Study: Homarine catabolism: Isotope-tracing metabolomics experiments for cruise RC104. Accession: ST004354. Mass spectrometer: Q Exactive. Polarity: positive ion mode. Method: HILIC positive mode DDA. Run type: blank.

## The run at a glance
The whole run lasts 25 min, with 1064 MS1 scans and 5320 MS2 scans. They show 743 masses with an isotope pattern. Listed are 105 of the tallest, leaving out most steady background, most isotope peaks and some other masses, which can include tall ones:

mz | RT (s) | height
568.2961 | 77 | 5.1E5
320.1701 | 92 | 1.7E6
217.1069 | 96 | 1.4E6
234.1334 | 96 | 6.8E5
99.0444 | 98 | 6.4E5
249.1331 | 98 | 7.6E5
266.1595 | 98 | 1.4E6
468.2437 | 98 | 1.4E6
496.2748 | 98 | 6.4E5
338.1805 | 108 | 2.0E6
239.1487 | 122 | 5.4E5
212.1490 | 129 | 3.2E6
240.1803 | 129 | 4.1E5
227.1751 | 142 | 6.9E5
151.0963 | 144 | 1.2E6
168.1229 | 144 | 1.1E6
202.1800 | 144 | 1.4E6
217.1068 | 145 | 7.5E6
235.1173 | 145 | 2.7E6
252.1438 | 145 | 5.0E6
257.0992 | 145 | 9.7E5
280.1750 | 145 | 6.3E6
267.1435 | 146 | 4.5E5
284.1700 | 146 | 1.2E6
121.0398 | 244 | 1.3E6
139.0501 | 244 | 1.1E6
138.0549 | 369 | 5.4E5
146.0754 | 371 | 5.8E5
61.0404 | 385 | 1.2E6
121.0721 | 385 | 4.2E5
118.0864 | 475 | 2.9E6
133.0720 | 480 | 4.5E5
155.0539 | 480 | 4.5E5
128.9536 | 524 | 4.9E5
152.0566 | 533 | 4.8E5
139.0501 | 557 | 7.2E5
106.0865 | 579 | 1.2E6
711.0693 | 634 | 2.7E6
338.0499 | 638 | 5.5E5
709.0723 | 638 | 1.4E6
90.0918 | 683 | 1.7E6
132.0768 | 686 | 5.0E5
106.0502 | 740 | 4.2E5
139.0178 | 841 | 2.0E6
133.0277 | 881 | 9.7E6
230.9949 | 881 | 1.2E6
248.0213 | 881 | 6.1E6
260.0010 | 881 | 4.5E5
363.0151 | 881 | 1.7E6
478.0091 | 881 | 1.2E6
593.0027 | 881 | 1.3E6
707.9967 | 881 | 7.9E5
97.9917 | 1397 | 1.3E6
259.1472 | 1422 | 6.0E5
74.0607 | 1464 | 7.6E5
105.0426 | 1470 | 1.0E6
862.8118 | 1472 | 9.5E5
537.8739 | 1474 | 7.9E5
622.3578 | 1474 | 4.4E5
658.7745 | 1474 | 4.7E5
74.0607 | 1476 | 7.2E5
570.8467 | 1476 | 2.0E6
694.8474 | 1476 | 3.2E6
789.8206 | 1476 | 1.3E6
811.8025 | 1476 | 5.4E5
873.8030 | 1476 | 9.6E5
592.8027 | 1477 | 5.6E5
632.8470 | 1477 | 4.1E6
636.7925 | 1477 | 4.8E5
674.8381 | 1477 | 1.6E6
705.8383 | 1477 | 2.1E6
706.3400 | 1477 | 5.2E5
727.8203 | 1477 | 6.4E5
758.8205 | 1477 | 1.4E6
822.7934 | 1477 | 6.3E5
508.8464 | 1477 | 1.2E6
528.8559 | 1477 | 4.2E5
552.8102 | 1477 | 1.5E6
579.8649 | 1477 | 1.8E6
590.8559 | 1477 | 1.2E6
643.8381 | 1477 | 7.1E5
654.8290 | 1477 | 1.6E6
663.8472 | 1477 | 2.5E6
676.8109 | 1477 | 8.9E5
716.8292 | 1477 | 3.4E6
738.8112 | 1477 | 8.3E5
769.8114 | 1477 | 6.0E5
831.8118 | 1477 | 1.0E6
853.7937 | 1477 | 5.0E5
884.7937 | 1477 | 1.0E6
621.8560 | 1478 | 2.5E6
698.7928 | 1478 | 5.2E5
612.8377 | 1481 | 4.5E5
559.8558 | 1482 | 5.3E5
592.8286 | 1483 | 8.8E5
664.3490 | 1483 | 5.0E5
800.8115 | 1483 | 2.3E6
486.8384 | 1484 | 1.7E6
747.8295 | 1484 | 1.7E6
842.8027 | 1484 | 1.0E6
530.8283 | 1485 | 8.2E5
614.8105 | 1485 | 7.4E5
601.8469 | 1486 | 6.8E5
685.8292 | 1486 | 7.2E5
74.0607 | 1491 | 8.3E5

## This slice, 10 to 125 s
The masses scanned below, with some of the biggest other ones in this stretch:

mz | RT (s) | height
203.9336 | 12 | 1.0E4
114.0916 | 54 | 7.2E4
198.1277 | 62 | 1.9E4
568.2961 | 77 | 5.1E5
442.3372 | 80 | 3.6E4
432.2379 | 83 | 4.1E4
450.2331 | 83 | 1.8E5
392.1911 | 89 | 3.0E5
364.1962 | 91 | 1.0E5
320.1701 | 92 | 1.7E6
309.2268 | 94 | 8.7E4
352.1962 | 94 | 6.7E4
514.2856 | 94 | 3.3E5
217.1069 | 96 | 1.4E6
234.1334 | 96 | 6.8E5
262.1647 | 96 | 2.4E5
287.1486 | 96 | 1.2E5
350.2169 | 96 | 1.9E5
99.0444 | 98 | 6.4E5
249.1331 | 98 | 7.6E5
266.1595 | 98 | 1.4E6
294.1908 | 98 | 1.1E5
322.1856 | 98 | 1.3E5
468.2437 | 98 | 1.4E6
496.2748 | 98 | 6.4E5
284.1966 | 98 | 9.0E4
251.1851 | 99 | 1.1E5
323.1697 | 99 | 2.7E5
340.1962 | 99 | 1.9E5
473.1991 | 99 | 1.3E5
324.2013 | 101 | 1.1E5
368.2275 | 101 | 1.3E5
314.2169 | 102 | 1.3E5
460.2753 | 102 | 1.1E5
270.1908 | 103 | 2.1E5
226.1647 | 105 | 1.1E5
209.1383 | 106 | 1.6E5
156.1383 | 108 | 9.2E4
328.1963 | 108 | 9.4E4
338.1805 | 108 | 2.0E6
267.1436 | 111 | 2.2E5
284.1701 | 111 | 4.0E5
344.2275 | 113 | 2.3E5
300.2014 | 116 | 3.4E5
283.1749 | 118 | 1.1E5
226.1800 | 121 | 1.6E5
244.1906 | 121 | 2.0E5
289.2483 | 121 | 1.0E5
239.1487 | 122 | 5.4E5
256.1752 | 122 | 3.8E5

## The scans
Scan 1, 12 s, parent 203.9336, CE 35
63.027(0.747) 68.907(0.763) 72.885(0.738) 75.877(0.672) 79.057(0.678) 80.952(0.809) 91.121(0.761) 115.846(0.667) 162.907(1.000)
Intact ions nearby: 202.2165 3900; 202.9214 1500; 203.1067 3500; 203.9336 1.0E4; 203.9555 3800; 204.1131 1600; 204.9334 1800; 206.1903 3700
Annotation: Reads as inorganic or metal-containing ion. Confidence 0.65.

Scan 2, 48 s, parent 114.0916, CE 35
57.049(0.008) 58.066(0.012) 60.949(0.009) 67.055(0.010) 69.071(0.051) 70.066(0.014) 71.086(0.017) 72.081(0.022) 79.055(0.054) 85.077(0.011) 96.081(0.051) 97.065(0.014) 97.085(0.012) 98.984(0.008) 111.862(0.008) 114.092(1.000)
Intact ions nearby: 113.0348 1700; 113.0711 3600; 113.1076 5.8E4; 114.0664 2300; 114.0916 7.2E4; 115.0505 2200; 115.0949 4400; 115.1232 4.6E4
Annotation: [M+H]+ of C6H11NO; best candidate, uncertain: Caprolactam, OC1=NCCCCC1. Confidence 0.69.
Ranked candidates for C6H11NO [M+H]+: Caprolactam, OC1=NCCCCC1 69%; something else 31%
Peak formulas, by exact mass: 58.066 = C3H8N+ loss of C3H4O; 67.055 = C5H7+ loss of CH5NO; 69.071 = C5H9+ loss of CH3NO; 70.066 = C4H8N+ loss of C2H4O; 71.086 = C5H11+ loss of HNCO; 72.081 = C4H10N+ loss of C2H2O; 79.055 = C6H7+ loss of H2O + NH3; 96.081 = C6H10N+ loss of H2O; 97.065 = C6H9O+ loss of NH3; 114.092 = C6H12NO+ (precursor)

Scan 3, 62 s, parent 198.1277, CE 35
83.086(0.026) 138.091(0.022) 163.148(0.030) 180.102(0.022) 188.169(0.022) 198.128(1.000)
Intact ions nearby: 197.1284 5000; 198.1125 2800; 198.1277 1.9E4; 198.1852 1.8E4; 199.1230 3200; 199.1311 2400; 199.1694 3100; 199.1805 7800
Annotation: Best ion formula, uncertain: C14H16N+. The spectrum may be mixed.

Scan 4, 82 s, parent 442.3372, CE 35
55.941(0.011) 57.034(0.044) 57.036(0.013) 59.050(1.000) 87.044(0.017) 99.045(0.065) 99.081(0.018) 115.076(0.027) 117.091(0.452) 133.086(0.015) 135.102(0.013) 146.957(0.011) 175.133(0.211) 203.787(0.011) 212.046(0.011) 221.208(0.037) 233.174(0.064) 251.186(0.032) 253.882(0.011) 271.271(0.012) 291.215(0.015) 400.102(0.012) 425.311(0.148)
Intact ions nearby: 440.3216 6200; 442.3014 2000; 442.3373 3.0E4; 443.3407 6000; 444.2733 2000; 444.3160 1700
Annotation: [M+NH4]+ of C21H44O8, probably PPG (7), CC(O)COC(C)COC(C)COC(C)COC(C)COC(C)COC(C)CO. Confidence 0.85.
Ranked candidates for C21H44O8 [M+NH4]+: PPG (7), CC(O)COC(C)COC(C)COC(C)COC(C)COC(C)COC(C)CO 85%; CC(O)COCC(C)OCC(C)OCC(C)OCC(C)OCC(C)OCC(C)O 3%; something else 12%
Peak formulas, by exact mass: 57.034 = C3H5O+; 59.050 = C3H7O+; 99.045 = C5H7O2+; 117.091 = C6H13O2+; 175.133 = C9H19O3+; 233.174 = C12H25O4+; 425.311 = C21H45O8+ loss of NH3

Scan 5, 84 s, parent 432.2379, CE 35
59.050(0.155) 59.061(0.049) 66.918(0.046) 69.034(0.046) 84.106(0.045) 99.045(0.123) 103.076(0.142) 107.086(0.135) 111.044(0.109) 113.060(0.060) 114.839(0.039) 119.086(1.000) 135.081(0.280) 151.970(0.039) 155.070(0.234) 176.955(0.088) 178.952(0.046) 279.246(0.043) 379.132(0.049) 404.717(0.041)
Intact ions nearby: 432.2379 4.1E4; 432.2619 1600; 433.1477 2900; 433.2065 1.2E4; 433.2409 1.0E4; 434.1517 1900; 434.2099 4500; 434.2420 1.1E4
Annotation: Best ion formula, uncertain: C24H34NO6+. Confidence 0.73.
Peak formulas, by exact mass: 59.050 = C3H7O+; 69.034 = C4H5O+; 99.045 = C5H7O2+; 103.076 = C5H11O2+; 107.086 = C8H11+; 111.044 = C6H7O2+; 113.060 = C6H9O2+; 119.086 = C9H11+; 135.081 = C9H11O+; 155.070 = C8H11O3+

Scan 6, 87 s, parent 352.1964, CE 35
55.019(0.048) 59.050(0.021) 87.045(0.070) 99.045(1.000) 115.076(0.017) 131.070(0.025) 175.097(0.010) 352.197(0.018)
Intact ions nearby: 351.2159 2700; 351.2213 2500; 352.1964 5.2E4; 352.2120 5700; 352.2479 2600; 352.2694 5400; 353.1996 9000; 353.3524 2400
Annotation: [M+NH4]+ of C15H26O8; a weak lead is C=CC(=O)OCCOCCOCCOCCOCCC(=O)OC or something close to it. Confidence 0.51. Likely class: Carboxylic acids and derivatives.
Ranked candidates for C15H26O8 [M+NH4]+: C=CC(=O)OCCOCCOCCOCCOCCC(=O)OC 41%; C=CC(=O)OCCOCCOCCOCCOCCOC(C)=O 4%; something else 55%
Peak formulas, by exact mass: 55.019 = C3H3O+; 87.045 = C4H7O2+; 99.045 = C5H7O2+; 352.197 = C15H30NO8+ (precursor)

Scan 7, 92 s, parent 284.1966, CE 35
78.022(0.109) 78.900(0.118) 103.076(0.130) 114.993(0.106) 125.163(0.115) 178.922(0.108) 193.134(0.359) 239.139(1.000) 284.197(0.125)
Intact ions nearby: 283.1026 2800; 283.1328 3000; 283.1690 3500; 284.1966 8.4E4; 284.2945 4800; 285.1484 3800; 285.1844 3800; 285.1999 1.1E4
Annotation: Best ion formula, uncertain: C14H26N3O3+. This scan alone may not settle the call. Confidence 0.84.
Peak formulas, by exact mass: 78.022 = C4H2N2+•; 103.076 = C5H11O2+; 193.134 = C11H17N2O+ loss of C3H9NO2; 239.139 = C12H19N2O3+ loss of C2H7N; 284.197 = C14H26N3O3+ (precursor)

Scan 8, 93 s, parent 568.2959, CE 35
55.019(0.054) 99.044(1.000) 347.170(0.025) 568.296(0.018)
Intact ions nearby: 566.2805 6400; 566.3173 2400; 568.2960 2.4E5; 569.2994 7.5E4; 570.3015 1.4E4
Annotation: C25H46NO13+; most likely C25H42O13 as [M+NH4]+. No structure assigned. Confidence 0.86.
Peak formulas, by exact mass: 55.019 = C3H3O+; 99.044 = C5H7O2+; 568.296 = C25H46NO13+ (precursor)

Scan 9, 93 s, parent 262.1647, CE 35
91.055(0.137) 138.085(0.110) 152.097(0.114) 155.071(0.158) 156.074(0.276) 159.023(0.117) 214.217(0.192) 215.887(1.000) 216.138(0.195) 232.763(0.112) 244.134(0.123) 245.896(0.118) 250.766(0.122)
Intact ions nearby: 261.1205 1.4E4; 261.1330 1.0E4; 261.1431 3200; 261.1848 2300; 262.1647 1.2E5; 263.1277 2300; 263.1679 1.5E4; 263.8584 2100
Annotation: The ion is C12H24NO5+. This ion alone may not settle the call. Much of the strong signal is not assigned to this ion.

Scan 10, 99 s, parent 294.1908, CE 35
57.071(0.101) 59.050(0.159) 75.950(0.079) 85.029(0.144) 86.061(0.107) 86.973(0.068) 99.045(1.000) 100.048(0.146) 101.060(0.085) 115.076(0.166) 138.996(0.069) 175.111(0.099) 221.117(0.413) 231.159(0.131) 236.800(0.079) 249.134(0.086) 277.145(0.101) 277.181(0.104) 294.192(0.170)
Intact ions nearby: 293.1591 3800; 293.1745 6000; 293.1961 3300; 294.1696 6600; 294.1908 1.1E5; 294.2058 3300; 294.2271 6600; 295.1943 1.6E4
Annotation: C13H28NO6+; most likely C13H24O6 as [M+NH4]+. No structure assigned. This scan alone may not settle the call. Confidence 0.79.
Peak formulas, by exact mass: 57.071 = C4H9+; 59.050 = C3H7O+; 85.029 = C4H5O2+; 99.045 = C5H7O2+; 101.060 = C5H9O2+; 115.076 = C6H11O2+; 175.111 = C12H15O+; 231.159 = C12H23O4+ loss of CH5NO2; 249.134 = C11H21O6+ loss of C2H7N; 294.192 = C13H28NO6+ (precursor)

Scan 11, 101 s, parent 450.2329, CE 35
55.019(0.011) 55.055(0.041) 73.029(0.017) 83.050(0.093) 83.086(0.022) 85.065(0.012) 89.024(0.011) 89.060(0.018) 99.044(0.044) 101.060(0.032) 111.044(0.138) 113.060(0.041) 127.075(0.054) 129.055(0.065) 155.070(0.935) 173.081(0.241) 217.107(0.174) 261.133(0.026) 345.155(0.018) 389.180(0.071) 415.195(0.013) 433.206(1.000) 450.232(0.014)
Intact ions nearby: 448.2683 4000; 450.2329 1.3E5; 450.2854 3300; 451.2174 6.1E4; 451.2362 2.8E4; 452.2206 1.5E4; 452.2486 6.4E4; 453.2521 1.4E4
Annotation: The ion is C20H36NO10+. Confidence 0.99. Likely class: Carboxylic acids and derivatives.
Peak formulas, by exact mass: 55.055 = C4H7+; 83.050 = C5H7O+; 99.044 = C5H7O2+; 111.044 = C6H7O2+; 113.060 = C6H9O2+; 127.075 = C7H11O2+; 129.055 = C6H9O3+; 155.070 = C8H11O3+; 173.081 = C8H13O4+; 217.107 = C10H17O5+; 450.232 = C20H36NO10+ (precursor)

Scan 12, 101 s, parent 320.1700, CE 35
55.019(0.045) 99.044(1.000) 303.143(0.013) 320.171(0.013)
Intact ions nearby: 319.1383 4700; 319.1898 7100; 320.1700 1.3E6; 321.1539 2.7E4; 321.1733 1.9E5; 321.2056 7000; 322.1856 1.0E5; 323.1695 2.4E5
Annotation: [M+NH4]+ of C14H22O7, probably Tetraethylene glycol diacrylate, C=CC(=O)OCCOCCOCCOCCOC(=O)C=C. Confidence 0.74.
Ranked candidates for C14H22O7 [M+NH4]+: Tetraethylene glycol diacrylate, C=CC(=O)OCCOCCOCCOCCOC(=O)C=C 74%; something else 26%
Peak formulas, by exact mass: 55.019 = C3H3O+; 99.044 = C5H7O2+ (*CCOC(=O)C=C); 320.171 = C14H26NO7+ (precursor)

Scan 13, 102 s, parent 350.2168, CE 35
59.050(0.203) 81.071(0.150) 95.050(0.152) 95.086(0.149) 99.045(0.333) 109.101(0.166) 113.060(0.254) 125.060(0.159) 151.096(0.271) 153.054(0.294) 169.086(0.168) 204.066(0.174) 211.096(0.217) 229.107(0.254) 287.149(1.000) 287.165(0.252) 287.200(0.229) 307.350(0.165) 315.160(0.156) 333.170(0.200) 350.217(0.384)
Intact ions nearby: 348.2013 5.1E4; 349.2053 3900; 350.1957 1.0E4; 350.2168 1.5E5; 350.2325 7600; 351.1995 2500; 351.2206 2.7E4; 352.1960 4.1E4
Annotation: By mass alone: 125.060 C7H9O2+, 113.060 C6H9O2+, 109.101 C8H13+, 99.045 C5H7O2+, 95.086 C7H11+, 95.050 C6H7O+.

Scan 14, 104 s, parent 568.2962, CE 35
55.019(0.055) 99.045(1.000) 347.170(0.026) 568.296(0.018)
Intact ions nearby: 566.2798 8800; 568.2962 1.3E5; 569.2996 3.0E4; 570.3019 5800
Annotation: C25H46NO13+; most likely C25H42O13 as [M+NH4]+. No structure assigned. Confidence 0.86.
Peak formulas, by exact mass: 55.019 = C3H3O+; 99.045 = C5H7O2+; 568.296 = C25H46NO13+ (precursor)

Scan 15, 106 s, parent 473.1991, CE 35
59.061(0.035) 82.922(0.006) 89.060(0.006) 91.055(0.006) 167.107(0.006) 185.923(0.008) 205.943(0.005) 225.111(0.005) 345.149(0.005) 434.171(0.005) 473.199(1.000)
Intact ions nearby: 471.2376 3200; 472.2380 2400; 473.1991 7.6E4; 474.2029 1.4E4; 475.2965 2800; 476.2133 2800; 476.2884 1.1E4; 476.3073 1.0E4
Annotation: The ion is C20H34NaO11+. This ion alone may not settle the call.

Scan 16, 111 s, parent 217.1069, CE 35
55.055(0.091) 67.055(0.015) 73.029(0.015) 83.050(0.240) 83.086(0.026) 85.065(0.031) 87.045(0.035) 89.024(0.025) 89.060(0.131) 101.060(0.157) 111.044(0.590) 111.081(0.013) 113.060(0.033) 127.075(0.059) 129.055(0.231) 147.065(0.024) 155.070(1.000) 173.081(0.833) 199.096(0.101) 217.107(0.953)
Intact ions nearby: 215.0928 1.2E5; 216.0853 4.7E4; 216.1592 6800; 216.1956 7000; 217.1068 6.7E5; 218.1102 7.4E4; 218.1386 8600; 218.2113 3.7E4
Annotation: [M+H]+ of C10H16O5; best candidate, uncertain: Lactone G (AA-DEG), O=C1CCCCC(=O)OCCOCCO1. Confidence 0.62.
Ranked candidates for C10H16O5 [M+H]+: Lactone G (AA-DEG), O=C1CCCCC(=O)OCCOCCO1 62%; something else 38%
Peak formulas, by exact mass: 55.055 = C4H7+; 83.050 = C5H7O+; 89.060 = C4H9O2+; 101.060 = C5H9O2+; 111.044 = C6H7O2+; 127.075 = C7H11O2+ loss of C3H6O3; 129.055 = C6H9O3+ loss of C4H8O2; 155.070 = C8H11O3+ loss of C2H6O2; 173.081 = C8H13O4+ loss of C2H4O; 199.096 = C10H15O4+ loss of H2O; 217.107 = C10H17O5+ (precursor)

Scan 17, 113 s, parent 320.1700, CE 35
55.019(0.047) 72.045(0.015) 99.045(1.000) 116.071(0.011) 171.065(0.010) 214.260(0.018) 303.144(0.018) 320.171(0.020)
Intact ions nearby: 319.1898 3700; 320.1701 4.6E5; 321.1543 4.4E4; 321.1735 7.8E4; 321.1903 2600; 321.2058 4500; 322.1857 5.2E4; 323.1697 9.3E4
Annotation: [M+NH4]+ of C14H22O7, probably Tetraethylene glycol diacrylate, C=CC(=O)OCCOCCOCCOCCOC(=O)C=C. Confidence 0.74.
Ranked candidates for C14H22O7 [M+NH4]+: Tetraethylene glycol diacrylate, C=CC(=O)OCCOCCOCCOCCOC(=O)C=C 74%; something else 26%
Peak formulas, by exact mass: 55.019 = C3H3O+; 99.045 = C5H7O2+ (*CCOC(=O)C=C); 320.171 = C14H26NO7+ (precursor)

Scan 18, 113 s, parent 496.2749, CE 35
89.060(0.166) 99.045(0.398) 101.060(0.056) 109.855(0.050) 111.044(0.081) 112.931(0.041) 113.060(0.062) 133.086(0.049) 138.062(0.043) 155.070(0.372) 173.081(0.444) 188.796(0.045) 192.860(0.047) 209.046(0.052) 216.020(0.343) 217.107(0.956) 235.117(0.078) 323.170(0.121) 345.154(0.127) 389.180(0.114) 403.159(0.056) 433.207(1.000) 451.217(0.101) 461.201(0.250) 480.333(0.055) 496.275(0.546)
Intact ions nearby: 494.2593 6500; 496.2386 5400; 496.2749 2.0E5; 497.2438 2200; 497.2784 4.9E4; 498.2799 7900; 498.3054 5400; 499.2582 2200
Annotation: Best ion formula, uncertain: C22H42NO11+. Confidence 0.53.
Peak formulas, by exact mass: 89.060 = C4H9O2+; 99.045 = C5H7O2+; 101.060 = C5H9O2+; 111.044 = C6H7O2+; 113.060 = C6H9O2+; 133.086 = C6H13O3+; 155.070 = C8H11O3+; 173.081 = C8H13O4+; 209.046 = C10H9O5+; 217.107 = C10H17O5+; 433.207 = C20H33O10+; 451.217 = C20H35O11+ loss of C2H7N; 496.275 = C22H42NO11+ (precursor)

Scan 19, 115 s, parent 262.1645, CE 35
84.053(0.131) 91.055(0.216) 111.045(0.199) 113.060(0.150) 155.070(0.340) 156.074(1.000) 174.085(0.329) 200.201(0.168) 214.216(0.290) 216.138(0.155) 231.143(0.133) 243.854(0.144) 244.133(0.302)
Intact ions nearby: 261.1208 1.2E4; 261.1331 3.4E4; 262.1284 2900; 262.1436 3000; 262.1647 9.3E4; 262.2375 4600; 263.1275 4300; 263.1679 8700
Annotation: Best ion formula, uncertain: C12H24NO5+. This ion alone may not settle the call.

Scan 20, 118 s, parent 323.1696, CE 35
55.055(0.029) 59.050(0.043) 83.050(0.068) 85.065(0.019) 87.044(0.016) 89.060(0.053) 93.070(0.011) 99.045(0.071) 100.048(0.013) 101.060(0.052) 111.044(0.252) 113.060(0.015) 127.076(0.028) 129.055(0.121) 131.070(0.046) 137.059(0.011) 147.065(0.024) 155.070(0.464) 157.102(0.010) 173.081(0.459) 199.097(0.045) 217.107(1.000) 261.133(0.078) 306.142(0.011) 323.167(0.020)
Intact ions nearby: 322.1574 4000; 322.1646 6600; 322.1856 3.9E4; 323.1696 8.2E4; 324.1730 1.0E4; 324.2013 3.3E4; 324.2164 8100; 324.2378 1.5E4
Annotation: [M+H]+ of C14H26O8, probably bis[2-(2-hydroxyethoxy)ethyl] hexanedioate, O=C(CCCCC(=O)OCCOCCO)OCCOCCO. Confidence 0.73. Likely class: Fatty Acyls.
Ranked candidates for C14H26O8 [M+H]+: bis[2-(2-hydroxyethoxy)ethyl] hexanedioate, O=C(CCCCC(=O)OCCOCCO)OCCOCCO 73%; something else 27%
Peak formulas, by exact mass: 59.050 = C3H7O+; 83.050 = C5H7O+; 89.060 = C4H9O2+ (*CCOCCO); 99.045 = C5H7O2+; 101.060 = C5H9O2+; 111.044 = C6H7O2+; 129.055 = C6H9O3+; 131.070 = C6H11O3+; 155.070 = C8H11O3+; 173.081 = C8H13O4+; 217.107 = C10H17O5+ (*C(=O)CCCCC(=O)OCCOCCO); 261.133 = C12H21O6+ (*CCOC(=O)CCCCC(=O)OCCOCCO)

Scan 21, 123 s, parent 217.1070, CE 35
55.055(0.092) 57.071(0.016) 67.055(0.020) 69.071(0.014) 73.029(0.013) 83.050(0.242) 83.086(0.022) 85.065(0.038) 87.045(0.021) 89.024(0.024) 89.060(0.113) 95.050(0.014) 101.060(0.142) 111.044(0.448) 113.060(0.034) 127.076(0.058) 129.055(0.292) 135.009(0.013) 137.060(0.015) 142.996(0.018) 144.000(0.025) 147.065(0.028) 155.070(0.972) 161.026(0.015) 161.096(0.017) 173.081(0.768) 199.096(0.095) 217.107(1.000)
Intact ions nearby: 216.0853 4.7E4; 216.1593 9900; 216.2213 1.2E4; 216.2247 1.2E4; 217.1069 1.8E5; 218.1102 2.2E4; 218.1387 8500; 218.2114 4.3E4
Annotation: [M+H]+ of C10H16O5; best candidate, uncertain: Lactone G (AA-DEG), O=C1CCCCC(=O)OCCOCCO1. Confidence 0.62.
Ranked candidates for C10H16O5 [M+H]+: Lactone G (AA-DEG), O=C1CCCCC(=O)OCCOCCO1 62%; something else 38%
Peak formulas, by exact mass: 55.055 = C4H7+; 83.050 = C5H7O+; 89.060 = C4H9O2+; 101.060 = C5H9O2+; 111.044 = C6H7O2+; 127.076 = C7H11O2+ loss of C3H6O3; 129.055 = C6H9O3+ loss of C4H8O2; 155.070 = C8H11O3+ loss of C2H6O2; 173.081 = C8H13O4+ loss of C2H4O; 199.096 = C10H15O4+ loss of H2O; 217.107 = C10H17O5+ (precursor)

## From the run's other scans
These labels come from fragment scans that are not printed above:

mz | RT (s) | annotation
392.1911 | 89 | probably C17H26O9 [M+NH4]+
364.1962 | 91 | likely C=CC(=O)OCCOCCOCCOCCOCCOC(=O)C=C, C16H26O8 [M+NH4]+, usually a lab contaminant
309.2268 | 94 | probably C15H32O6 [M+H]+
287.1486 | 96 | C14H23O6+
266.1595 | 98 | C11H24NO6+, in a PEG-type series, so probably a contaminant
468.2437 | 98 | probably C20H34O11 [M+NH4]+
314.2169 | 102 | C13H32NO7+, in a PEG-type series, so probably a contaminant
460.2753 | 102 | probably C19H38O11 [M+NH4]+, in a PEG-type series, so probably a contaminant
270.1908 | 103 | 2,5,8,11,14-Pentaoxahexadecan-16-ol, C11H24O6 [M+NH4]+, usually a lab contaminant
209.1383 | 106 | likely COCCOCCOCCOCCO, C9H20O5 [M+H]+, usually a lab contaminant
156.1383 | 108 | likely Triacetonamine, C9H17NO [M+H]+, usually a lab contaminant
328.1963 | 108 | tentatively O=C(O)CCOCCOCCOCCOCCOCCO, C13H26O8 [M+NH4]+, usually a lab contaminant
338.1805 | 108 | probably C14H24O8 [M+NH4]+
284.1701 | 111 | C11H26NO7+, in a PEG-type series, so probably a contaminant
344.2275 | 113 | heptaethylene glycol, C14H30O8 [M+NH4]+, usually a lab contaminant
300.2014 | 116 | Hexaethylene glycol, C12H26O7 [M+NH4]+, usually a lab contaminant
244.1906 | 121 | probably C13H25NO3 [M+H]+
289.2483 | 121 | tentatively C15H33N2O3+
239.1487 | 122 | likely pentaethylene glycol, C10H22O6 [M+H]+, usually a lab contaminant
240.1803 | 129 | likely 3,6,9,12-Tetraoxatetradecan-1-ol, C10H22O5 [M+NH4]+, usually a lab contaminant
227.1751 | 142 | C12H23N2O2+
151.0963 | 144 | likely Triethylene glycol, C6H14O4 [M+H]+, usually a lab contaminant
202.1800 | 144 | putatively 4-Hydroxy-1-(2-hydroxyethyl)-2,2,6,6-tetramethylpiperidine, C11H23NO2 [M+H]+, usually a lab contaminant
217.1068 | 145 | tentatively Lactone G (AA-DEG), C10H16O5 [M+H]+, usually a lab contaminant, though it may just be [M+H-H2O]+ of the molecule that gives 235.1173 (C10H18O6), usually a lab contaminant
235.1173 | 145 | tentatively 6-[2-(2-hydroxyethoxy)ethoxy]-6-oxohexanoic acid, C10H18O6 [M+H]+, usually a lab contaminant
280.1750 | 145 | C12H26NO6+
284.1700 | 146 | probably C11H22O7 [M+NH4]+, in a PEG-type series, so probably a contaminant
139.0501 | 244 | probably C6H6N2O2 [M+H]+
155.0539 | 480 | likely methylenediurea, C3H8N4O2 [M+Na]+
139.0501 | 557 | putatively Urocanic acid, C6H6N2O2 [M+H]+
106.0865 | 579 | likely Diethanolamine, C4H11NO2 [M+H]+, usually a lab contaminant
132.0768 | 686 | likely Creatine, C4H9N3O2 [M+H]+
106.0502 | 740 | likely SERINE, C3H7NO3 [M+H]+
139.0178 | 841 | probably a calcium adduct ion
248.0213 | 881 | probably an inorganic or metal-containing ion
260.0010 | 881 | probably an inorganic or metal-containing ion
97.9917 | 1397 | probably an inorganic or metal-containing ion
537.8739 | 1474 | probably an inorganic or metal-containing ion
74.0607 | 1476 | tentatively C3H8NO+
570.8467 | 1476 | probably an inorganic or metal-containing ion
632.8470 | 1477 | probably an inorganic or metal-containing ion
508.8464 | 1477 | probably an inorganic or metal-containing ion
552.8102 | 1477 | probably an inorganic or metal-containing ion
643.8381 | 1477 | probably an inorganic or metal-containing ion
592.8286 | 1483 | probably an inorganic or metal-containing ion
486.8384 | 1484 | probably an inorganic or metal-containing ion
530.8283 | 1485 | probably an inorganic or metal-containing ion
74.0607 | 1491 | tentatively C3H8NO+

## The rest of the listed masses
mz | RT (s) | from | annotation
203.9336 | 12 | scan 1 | probably an inorganic or metal-containing ion
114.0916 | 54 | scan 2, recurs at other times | tentatively Caprolactam, C6H11NO [M+H]+, usually a lab contaminant (perhaps background, or a peak's tail)
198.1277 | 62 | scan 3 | tentatively C14H16N+ (the spectrum may be mixed)
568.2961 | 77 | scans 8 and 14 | probably C25H42O13 [M+NH4]+
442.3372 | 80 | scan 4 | likely PPG (7), C21H44O8 [M+NH4]+, usually a lab contaminant
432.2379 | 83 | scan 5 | tentatively C24H34NO6+
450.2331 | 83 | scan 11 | C20H36NO10+
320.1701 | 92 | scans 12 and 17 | likely Tetraethylene glycol diacrylate, C14H22O7 [M+NH4]+, usually a lab contaminant
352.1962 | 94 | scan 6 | tentatively C=CC(=O)OCCOCCOCCOCCOCCC(=O)OC or an isomer, C15H26O8 [M+NH4]+, usually a lab contaminant
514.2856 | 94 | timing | probably [2M+NH4]+ of the molecule that gives 266.1595 (C11H20O6), in a PEG-type series, so probably a contaminant
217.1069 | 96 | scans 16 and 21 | tentatively Lactone G (AA-DEG), C10H16O5 [M+H]+, usually a lab contaminant
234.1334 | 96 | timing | probably [M+NH4]+ of the molecule that gives 217.1069 (tentatively Lactone G (AA-DEG)), usually a lab contaminant
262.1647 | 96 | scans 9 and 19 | probably C12H24NO5+ (the spectrum may be mixed)
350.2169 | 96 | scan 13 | no label
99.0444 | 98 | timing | probably an in-source fragment of the molecule that gives 320.1701 (likely Tetraethylene glycol diacrylate), usually a lab contaminant
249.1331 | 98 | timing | probably [M+H]+ of the molecule that gives 266.1595 (C11H20O6), in a PEG-type series, so probably a contaminant
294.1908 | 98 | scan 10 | probably C13H24O6 [M+NH4]+
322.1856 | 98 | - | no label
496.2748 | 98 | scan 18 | tentatively C22H42NO11+, in a PEG-type series, so probably a contaminant
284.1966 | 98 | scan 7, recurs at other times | tentatively C14H26N3O3+ (perhaps background, or a peak's tail)
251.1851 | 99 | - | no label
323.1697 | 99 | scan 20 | likely bis[2-(2-hydroxyethoxy)ethyl] hexanedioate, C14H26O8 [M+H]+, usually a lab contaminant
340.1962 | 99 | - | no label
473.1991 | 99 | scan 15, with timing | probably [M+Na]+ of the molecule that gives 468.2437 (C20H34O11)
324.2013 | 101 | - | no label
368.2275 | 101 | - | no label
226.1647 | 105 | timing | probably [M+NH4]+ of the molecule that gives 209.1383 (likely COCCOCCOCCOCCO), usually a lab contaminant
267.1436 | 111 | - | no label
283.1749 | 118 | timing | probably [M+H]+ of the molecule that gives 300.2014 (Hexaethylene glycol), usually a lab contaminant
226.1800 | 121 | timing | probably [M+H-H2O]+ of the molecule that gives 244.1906 (C13H25NO3)
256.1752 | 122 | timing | probably [M+NH4]+ of the molecule that gives 239.1487 (likely pentaethylene glycol), usually a lab contaminant
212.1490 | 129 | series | probably an ethoxylated polymer, in a series 44.026 Da apart in neutral mass
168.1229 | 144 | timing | probably [M+NH4]+ of the molecule that gives 151.0963 (likely Triethylene glycol), usually a lab contaminant
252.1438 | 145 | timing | probably [M+NH4]+ of the molecule that gives 235.1173 (C10H18O6), usually a lab contaminant
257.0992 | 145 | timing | probably [M+Na]+ of the molecule that gives 235.1173 (C10H18O6), usually a lab contaminant
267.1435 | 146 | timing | probably [M+H]+ of the molecule that gives 284.1700 (C11H22O7), in a PEG-type series, so probably a contaminant
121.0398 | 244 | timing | probably [M+H-H2O]+ of the molecule that gives 139.0501 (C6H6N2O2)
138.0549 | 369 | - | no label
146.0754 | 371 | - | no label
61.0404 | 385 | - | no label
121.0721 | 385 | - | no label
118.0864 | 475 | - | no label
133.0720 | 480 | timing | probably [M+H]+ of the molecule that gives 155.0539 (likely methylenediurea)
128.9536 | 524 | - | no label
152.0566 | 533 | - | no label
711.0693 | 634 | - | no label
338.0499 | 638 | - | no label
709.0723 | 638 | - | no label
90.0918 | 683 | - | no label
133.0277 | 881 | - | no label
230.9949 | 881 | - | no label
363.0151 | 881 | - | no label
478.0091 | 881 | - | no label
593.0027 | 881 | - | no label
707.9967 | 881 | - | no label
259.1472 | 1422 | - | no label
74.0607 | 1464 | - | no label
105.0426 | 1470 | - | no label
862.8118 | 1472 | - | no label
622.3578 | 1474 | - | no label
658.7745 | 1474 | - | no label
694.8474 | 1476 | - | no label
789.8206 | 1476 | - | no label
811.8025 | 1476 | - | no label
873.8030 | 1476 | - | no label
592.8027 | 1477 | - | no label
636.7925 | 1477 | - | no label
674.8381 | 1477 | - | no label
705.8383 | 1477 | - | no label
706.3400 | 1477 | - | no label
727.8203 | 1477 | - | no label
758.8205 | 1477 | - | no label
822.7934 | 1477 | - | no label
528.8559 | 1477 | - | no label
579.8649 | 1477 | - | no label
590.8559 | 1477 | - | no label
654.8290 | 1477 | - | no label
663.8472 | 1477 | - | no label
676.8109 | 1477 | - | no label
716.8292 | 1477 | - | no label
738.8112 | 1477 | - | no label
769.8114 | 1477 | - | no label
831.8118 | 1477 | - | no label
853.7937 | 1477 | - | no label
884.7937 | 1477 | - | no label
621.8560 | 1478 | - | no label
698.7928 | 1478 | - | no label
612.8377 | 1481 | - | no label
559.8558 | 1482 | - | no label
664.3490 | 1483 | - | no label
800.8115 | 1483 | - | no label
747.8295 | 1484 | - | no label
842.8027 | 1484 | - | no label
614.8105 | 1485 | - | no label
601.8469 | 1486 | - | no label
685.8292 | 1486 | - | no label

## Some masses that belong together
- At 92 s, 2 masses probably come from one molecule, likely Tetraethylene glycol diacrylate (C14H22O7), usually a lab contaminant: 320.1701 [M+NH4]+ and 99.0444 fragment.
- At 96 s, 2 masses probably come from one molecule, tentatively Lactone G (AA-DEG) (C10H16O5), usually a lab contaminant: 217.1069 [M+H]+ and 234.1334 [M+NH4]+.
- At 98 s, 2 masses probably come from one molecule, C20H34O11: 468.2437 [M+NH4]+ and 473.1991 [M+Na]+.
- At 98 s, 3 masses probably come from one molecule, C11H20O6, in a PEG-type series, so probably a contaminant: 266.1595 [M+NH4]+, 249.1331 [M+H]+ and 514.2856 [2M+NH4]+.
- At 106 s, 2 masses probably come from one molecule, likely COCCOCCOCCOCCO (C9H20O5), usually a lab contaminant: 209.1383 [M+H]+ and 226.1647 [M+NH4]+.
- At 116 s, 2 masses probably come from one molecule, Hexaethylene glycol (C12H26O7), usually a lab contaminant: 300.2014 [M+NH4]+ and 283.1749 [M+H]+.
- At 121 s, 2 masses probably come from one molecule, C13H25NO3: 244.1906 [M+H]+ and 226.1800 [M+H-H2O]+.
- At 122 s, 2 masses probably come from one molecule, likely pentaethylene glycol (C10H22O6), usually a lab contaminant: 239.1487 [M+H]+ and 256.1752 [M+NH4]+.
- At 144 s, 2 masses probably come from one molecule, likely Triethylene glycol (C6H14O4), usually a lab contaminant: 151.0963 [M+H]+ and 168.1229 [M+NH4]+.
- At 145 s, 3 masses probably come from one molecule, tentatively 6-[2-(2-hydroxyethoxy)ethoxy]-6-oxohexanoic acid (C10H18O6), usually a lab contaminant: 235.1173 [M+H]+, 257.0992 [M+Na]+ and 252.1438 [M+NH4]+.
- At 146 s, 2 masses probably come from one molecule, C11H22O7, in a PEG-type series, so probably a contaminant: 284.1700 [M+NH4]+ and 267.1435 [M+H]+.
- At 244 s, 2 masses probably come from one molecule, C6H6N2O2: 139.0501 [M+H]+ and 121.0398 [M+H-H2O]+.
- At 480 s, 2 masses probably come from one molecule, likely methylenediurea (C3H8N4O2): 155.0539 [M+Na]+ and 133.0720 [M+H]+.